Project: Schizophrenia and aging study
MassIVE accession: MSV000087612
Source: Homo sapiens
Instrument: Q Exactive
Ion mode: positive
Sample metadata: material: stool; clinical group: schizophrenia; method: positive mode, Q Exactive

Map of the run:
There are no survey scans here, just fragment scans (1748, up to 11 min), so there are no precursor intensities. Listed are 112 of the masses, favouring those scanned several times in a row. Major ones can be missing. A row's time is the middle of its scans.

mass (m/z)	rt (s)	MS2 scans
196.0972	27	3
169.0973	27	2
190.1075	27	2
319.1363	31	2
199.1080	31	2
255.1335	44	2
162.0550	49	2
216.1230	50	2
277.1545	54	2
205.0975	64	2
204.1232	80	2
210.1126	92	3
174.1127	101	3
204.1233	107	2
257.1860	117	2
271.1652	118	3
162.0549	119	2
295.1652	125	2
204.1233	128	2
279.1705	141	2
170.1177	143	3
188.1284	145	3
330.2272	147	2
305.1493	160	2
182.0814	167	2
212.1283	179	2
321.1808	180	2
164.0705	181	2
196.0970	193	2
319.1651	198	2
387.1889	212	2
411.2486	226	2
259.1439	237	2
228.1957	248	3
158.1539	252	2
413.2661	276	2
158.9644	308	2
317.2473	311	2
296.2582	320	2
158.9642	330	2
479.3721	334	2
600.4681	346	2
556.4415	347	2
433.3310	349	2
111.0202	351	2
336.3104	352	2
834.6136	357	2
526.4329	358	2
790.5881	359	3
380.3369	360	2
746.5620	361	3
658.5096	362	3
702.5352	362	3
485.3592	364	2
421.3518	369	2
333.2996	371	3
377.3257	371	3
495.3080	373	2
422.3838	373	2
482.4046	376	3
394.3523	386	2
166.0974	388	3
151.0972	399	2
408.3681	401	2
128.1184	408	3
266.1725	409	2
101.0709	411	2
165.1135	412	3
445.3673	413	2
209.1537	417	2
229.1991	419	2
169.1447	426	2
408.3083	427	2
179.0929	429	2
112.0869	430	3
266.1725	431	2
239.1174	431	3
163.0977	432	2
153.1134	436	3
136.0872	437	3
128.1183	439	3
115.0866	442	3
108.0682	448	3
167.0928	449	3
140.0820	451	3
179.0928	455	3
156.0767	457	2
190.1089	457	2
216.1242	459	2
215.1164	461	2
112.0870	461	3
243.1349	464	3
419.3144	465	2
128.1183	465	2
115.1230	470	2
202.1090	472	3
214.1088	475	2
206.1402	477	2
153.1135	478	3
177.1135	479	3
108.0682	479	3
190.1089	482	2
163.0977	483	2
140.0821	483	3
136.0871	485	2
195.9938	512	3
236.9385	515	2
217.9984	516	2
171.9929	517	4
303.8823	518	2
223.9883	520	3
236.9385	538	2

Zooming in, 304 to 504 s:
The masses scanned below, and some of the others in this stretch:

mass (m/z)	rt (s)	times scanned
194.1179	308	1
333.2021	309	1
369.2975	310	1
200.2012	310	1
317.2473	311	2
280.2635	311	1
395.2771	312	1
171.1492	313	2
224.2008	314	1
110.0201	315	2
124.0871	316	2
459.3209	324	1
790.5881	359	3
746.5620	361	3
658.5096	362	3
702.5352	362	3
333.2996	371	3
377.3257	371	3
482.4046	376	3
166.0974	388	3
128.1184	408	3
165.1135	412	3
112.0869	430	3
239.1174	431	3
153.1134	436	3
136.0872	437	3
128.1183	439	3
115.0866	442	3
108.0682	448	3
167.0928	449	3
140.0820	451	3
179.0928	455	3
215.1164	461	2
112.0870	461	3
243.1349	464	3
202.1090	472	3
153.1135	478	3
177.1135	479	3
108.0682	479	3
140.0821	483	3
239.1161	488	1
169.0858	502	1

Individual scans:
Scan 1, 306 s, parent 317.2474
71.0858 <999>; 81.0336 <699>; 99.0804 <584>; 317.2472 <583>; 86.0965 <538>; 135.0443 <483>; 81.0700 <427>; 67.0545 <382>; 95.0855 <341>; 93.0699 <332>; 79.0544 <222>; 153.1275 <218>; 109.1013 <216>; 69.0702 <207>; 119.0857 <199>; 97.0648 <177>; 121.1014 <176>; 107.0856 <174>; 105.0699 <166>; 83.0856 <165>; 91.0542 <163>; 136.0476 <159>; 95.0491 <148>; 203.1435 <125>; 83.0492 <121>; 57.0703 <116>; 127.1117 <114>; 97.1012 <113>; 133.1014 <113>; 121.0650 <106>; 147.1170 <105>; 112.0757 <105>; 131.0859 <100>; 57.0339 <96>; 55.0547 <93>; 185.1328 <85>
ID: By mass alone: 153.1275 C10H17O+, 147.1170 C11H15+, 133.1014 C10H13+, 131.0859 C10H11+, 127.1117 C8H15O+, 121.1014 C9H13+, 121.0650 C8H9O+, 119.0857 C9H11+, 112.0757 C6H10NO+, 109.1013 C8H13+, 107.0856 C8H11+, 105.0699 C8H9+, 99.0804 C6H11O+, 97.1012 C7H13+, 97.0648 C6H9O+, 95.0855 C7H11+, 95.0491 C6H7O+, 93.0699 C7H9+, 91.0542 C7H7+, 86.0965 C5H12N+, 83.0856 C6H11+, 83.0492 C5H7O+, 81.0700 C6H9+, 81.0336 C5H5O+, 79.0544 C6H7+, 71.0858 C5H11+, 69.0702 C5H9+, 67.0545 C5H7+, 57.0703 C4H9+, 57.0339 C3H5O+, 55.0547 C4H7+. Possible markers: 91.0542 (benzyl or tropylium), 86.0965 (leucine or isoleucine immonium).

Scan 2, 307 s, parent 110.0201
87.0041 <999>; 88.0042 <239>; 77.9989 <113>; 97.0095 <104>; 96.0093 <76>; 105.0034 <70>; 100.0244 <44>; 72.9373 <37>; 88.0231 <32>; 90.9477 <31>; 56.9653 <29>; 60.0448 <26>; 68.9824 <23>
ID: Likely inorganic or metal-containing ion. Estimated probability 0.91.

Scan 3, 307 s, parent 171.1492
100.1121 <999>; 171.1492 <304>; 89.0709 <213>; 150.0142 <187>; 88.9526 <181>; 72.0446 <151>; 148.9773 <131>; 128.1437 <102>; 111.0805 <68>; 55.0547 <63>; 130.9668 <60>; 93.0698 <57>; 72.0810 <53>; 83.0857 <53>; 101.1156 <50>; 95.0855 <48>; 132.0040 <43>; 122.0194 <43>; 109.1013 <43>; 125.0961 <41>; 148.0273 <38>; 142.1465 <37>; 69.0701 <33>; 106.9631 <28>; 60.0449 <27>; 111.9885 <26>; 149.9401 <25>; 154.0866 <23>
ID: C9H19N2O+; most likely C9H18N2O as [M+H]+. No structure assigned. Estimated probability 0.84.
Peaks: 171.1492 C9H19N2O+ (precursor); 128.1437 C8H18N+; 125.0961 C8H13O+; 111.0805 C7H11O+; 109.1013 C8H13+; 100.1121 C6H14N+; 95.0855 C7H11+; 93.0698 C7H9+; 89.0709 C3H9N2O+; 83.0857 C6H11+; 72.0810 C4H10N+; 72.0446 C3H6NO+; 55.0547 C4H7+

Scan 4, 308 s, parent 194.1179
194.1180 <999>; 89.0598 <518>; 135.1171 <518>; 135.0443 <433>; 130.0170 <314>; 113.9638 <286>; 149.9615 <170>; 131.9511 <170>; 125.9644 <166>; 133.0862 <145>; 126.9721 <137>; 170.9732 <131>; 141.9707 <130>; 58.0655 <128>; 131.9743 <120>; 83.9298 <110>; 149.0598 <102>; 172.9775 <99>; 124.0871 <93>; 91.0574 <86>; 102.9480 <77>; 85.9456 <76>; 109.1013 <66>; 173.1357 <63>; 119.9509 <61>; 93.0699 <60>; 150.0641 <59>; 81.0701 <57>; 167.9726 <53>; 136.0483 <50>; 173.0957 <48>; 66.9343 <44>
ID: Ion formula probably C11H16NO2+. A better scan would help confirm this.

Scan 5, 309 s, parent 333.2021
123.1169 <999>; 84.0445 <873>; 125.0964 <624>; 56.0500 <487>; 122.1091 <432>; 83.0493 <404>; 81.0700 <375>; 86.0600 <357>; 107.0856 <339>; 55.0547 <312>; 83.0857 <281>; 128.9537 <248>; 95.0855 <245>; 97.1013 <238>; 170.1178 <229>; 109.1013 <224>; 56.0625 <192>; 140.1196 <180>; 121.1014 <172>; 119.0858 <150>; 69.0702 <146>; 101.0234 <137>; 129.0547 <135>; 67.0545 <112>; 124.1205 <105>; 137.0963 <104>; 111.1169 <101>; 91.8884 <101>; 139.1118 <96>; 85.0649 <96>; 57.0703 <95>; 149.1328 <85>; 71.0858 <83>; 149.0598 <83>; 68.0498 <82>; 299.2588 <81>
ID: Ion formula probably C15H29N2O6+. Another ion of the same compound would help confirm this. Estimated probability 0.62.
Peaks: 170.1178 C9H16NO2+; 149.1328 C11H17+; 149.0598 C9H9O2+; 139.1118 C9H15O+; 137.0963 C9H13O+; 129.0547 C6H9O3+; 125.0964 C8H13O+; 123.1169 C9H15+; 121.1014 C9H13+; 119.0858 C9H11+; 111.1169 C8H15+; 109.1013 C8H13+; 107.0856 C8H11+; 101.0234 C4H5O3+; 97.1013 C7H13+; 95.0855 C7H11+; 86.0600 C4H8NO+; 85.0649 C5H9O+; 84.0445 C4H6NO+; 83.0857 C6H11+; 83.0493 C5H7O+; 81.0700 C6H9+; 71.0858 C5H11+; 69.0702 C5H9+; 68.0498 C4H6N+; 67.0545 C5H7+; 57.0703 C4H9+; 56.0500 C3H6N+; 55.0547 C4H7+

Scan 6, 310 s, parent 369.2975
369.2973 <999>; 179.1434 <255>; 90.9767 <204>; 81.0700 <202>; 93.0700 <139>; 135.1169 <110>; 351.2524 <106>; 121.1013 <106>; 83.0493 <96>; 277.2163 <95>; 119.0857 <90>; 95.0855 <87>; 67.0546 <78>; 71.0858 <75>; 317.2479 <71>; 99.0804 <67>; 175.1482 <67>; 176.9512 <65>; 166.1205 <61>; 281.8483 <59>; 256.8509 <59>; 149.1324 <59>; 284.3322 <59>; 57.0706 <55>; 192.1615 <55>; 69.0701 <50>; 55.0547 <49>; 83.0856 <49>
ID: By mass alone: 149.1324 C11H17+, 135.1169 C10H15+, 121.1013 C9H13+, 119.0857 C9H11+, 99.0804 C6H11O+, 95.0855 C7H11+, 93.0700 C7H9+, 83.0856 C6H11+, 83.0493 C5H7O+, 81.0700 C6H9+, 71.0858 C5H11+, 69.0701 C5H9+, 67.0546 C5H7+, 55.0547 C4H7+.

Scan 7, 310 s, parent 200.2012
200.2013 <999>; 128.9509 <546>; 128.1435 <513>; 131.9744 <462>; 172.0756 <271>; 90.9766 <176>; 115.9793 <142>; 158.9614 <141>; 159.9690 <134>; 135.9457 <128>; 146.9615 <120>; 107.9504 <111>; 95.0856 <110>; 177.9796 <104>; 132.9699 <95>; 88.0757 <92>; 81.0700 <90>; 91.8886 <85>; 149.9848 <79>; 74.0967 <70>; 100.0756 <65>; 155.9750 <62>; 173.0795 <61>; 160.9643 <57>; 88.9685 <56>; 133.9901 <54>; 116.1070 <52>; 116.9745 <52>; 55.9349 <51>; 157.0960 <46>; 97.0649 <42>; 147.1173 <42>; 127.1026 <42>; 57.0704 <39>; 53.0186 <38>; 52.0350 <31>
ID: Ion formula probably C12H26NO+. Some main peaks are unassigned, so the spectrum may be mixed.

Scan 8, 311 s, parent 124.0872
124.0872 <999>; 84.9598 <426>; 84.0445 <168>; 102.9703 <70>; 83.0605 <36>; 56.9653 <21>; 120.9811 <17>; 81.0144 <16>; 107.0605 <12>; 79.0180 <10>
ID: Ion formula probably C6H10N3+. The call may need more than this one scan.

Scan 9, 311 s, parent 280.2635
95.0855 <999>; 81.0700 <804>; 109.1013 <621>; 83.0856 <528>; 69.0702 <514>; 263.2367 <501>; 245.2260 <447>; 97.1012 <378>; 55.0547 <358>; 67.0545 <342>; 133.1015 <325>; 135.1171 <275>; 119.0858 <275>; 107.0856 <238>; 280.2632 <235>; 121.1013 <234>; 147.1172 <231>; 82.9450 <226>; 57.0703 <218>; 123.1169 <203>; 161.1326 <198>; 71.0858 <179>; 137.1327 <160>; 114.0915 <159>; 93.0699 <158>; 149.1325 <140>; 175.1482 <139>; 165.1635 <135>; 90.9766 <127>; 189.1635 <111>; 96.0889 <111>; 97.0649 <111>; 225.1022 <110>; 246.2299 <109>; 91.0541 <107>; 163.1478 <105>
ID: The ion is C18H34NO+. Estimated probability 1.00.
Peaks: 280.2632 C18H34NO+ (precursor); 263.2367 C18H31O+; 245.2260 C18H29+; 165.1635 C12H21+; 163.1478 C12H19+; 149.1325 C11H17+; 147.1172 C11H15+; 137.1327 C10H17+; 135.1171 C10H15+; 133.1015 C10H13+; 123.1169 C9H15+; 121.1013 C9H13+; 119.0858 C9H11+; 114.0915 C6H12NO+; 109.1013 C8H13+; 107.0856 C8H11+; 97.1012 C7H13+; 97.0649 C6H9O+; 95.0855 C7H11+; 93.0699 C7H9+; 91.0541 C7H7+; 83.0856 C6H11+; 81.0700 C6H9+; 71.0858 C5H11+; 69.0702 C5H9+; 67.0545 C5H7+; 57.0703 C4H9+; 55.0547 C4H7+

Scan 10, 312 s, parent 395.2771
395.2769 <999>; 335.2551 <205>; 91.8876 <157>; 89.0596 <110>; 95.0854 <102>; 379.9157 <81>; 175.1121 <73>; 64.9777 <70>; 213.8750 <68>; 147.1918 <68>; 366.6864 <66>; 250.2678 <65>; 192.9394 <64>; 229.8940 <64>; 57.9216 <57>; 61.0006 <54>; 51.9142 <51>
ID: Ion formula probably C21H40NaO5+. A better scan would help confirm this.

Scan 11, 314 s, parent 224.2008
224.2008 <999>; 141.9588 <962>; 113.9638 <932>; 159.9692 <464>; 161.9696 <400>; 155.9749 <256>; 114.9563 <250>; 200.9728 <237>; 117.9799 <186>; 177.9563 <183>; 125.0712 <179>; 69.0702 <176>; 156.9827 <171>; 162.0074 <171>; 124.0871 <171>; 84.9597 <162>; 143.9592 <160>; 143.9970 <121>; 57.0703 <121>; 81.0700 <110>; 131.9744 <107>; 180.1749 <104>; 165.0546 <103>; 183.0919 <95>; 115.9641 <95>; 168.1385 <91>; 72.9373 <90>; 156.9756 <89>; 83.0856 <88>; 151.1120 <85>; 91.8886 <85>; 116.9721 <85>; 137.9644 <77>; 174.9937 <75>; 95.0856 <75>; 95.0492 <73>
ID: The ion is C14H26NO+. Some main peaks are unassigned, so the spectrum may be mixed.

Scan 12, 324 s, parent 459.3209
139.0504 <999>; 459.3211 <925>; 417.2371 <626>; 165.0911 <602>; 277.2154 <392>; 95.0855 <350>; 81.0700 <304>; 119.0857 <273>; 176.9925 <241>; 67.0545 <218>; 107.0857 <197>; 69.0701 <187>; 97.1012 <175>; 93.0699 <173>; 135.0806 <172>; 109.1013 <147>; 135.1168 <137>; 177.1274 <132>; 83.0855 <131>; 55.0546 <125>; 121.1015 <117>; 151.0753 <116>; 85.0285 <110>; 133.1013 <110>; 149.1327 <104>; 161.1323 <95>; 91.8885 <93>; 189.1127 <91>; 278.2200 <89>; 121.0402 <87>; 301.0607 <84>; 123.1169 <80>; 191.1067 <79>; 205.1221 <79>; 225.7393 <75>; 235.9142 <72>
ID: Ion formula probably C27H43N2O4+. A better scan would help confirm this. Estimated probability 0.74.
Peaks: 459.3211 C27H43N2O4+ (precursor); 277.2154 C18H29O2+; 205.1221 C13H17O2+; 191.1067 C12H15O2+; 189.1127 C9H17O4+; 177.1274 C12H17O+; 165.0911 C10H13O2+; 161.1323 C12H17+; 151.0753 C9H11O2+; 149.1327 C11H17+; 139.0504 C6H7N2O2+; 135.1168 C10H15+; 135.0806 C9H11O+; 133.1013 C10H13+; 123.1169 C9H15+; 121.1015 C9H13+; 121.0402 C6H5N2O+; 119.0857 C9H11+; 109.1013 C8H13+; 107.0857 C8H11+; 97.1012 C7H13+; 95.0855 C7H11+; 93.0699 C7H9+; 85.0285 C4H5O2+; 83.0855 C6H11+; 81.0700 C6H9+; 69.0701 C5H9+; 67.0545 C5H7+; 55.0546 C4H7+

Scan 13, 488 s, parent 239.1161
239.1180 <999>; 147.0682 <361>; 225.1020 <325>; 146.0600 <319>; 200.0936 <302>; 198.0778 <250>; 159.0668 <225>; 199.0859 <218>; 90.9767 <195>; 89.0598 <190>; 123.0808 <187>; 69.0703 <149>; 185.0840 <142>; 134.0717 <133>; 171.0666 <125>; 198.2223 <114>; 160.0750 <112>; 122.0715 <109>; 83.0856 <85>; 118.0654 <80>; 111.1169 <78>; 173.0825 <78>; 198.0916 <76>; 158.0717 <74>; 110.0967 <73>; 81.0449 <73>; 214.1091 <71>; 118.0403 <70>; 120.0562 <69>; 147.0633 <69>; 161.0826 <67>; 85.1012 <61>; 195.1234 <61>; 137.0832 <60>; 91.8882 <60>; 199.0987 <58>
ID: Mass differences fit 3 H2O to 185.0840. By mass alone: 173.0825 C9H9N4+, 171.0666 C9H7N4+, 161.0826 C8H9N4+, 134.0717 C7H8N3+, 123.0808 C8H11O+, 118.0654 C8H8N+, 118.0403 C6H4N3+, 110.0967 C7H12N+, 89.0598 C4H9O2+, 85.1012 C6H13+, 83.0856 C6H11+, 81.0449 C4H5N2+, 69.0703 C5H9+. Possible markers: 89.0598 (polyethylene glycol unit).

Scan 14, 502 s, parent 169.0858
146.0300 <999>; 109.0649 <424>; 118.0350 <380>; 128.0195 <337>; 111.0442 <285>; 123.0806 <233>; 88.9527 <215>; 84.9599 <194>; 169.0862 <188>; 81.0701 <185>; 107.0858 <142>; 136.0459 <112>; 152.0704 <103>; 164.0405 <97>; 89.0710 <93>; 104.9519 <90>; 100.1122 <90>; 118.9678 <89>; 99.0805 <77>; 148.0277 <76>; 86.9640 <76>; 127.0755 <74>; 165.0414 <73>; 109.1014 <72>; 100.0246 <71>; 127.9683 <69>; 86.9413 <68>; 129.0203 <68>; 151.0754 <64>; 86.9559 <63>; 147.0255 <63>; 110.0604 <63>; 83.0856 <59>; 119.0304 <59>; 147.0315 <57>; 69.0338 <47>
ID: C9H13O3+; most likely C9H12O3 as [M+H]+. No structure assigned. Some main peaks are unassigned, so the spectrum may be mixed.

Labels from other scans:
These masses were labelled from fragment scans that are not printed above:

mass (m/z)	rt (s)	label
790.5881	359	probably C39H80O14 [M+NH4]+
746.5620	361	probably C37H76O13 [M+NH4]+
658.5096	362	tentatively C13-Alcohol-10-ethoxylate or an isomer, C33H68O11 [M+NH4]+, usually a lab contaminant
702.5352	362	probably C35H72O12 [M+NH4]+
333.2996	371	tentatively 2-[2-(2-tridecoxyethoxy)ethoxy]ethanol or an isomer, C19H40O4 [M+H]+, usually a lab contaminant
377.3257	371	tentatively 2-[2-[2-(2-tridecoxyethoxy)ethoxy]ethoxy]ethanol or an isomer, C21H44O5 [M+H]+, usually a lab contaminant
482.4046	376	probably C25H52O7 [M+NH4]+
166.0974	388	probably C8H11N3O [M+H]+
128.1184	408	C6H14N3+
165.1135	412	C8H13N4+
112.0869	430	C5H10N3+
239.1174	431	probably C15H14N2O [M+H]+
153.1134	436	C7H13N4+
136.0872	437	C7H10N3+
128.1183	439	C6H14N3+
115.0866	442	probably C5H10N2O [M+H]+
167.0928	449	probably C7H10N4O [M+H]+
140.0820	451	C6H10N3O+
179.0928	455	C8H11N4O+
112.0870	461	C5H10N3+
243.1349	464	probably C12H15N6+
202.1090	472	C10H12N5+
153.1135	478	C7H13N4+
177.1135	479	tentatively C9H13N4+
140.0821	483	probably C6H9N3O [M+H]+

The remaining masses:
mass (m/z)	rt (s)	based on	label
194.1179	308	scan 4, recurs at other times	tentatively C11H16NO2+ (perhaps background, or a peak's tail)
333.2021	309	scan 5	tentatively C15H29N2O6+
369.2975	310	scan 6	no label
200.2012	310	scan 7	tentatively C12H26NO+ (the spectrum may be mixed)
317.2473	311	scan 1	no label
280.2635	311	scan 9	C18H34NO+
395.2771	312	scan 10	tentatively C21H40NaO5+
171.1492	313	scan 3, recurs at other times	probably C9H18N2O [M+H]+ (perhaps background, or a peak's tail)
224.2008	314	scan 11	probably C14H26NO+ (the spectrum may be mixed)
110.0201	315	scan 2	probably an inorganic or metal-containing ion
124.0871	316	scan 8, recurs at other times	tentatively C6H10N3+ (perhaps background, or a peak's tail)
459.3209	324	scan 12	tentatively C27H43N2O4+
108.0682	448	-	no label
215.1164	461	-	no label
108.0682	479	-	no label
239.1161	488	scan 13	no label
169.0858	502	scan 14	probably C9H12O3 [M+H]+ (the spectrum may be mixed)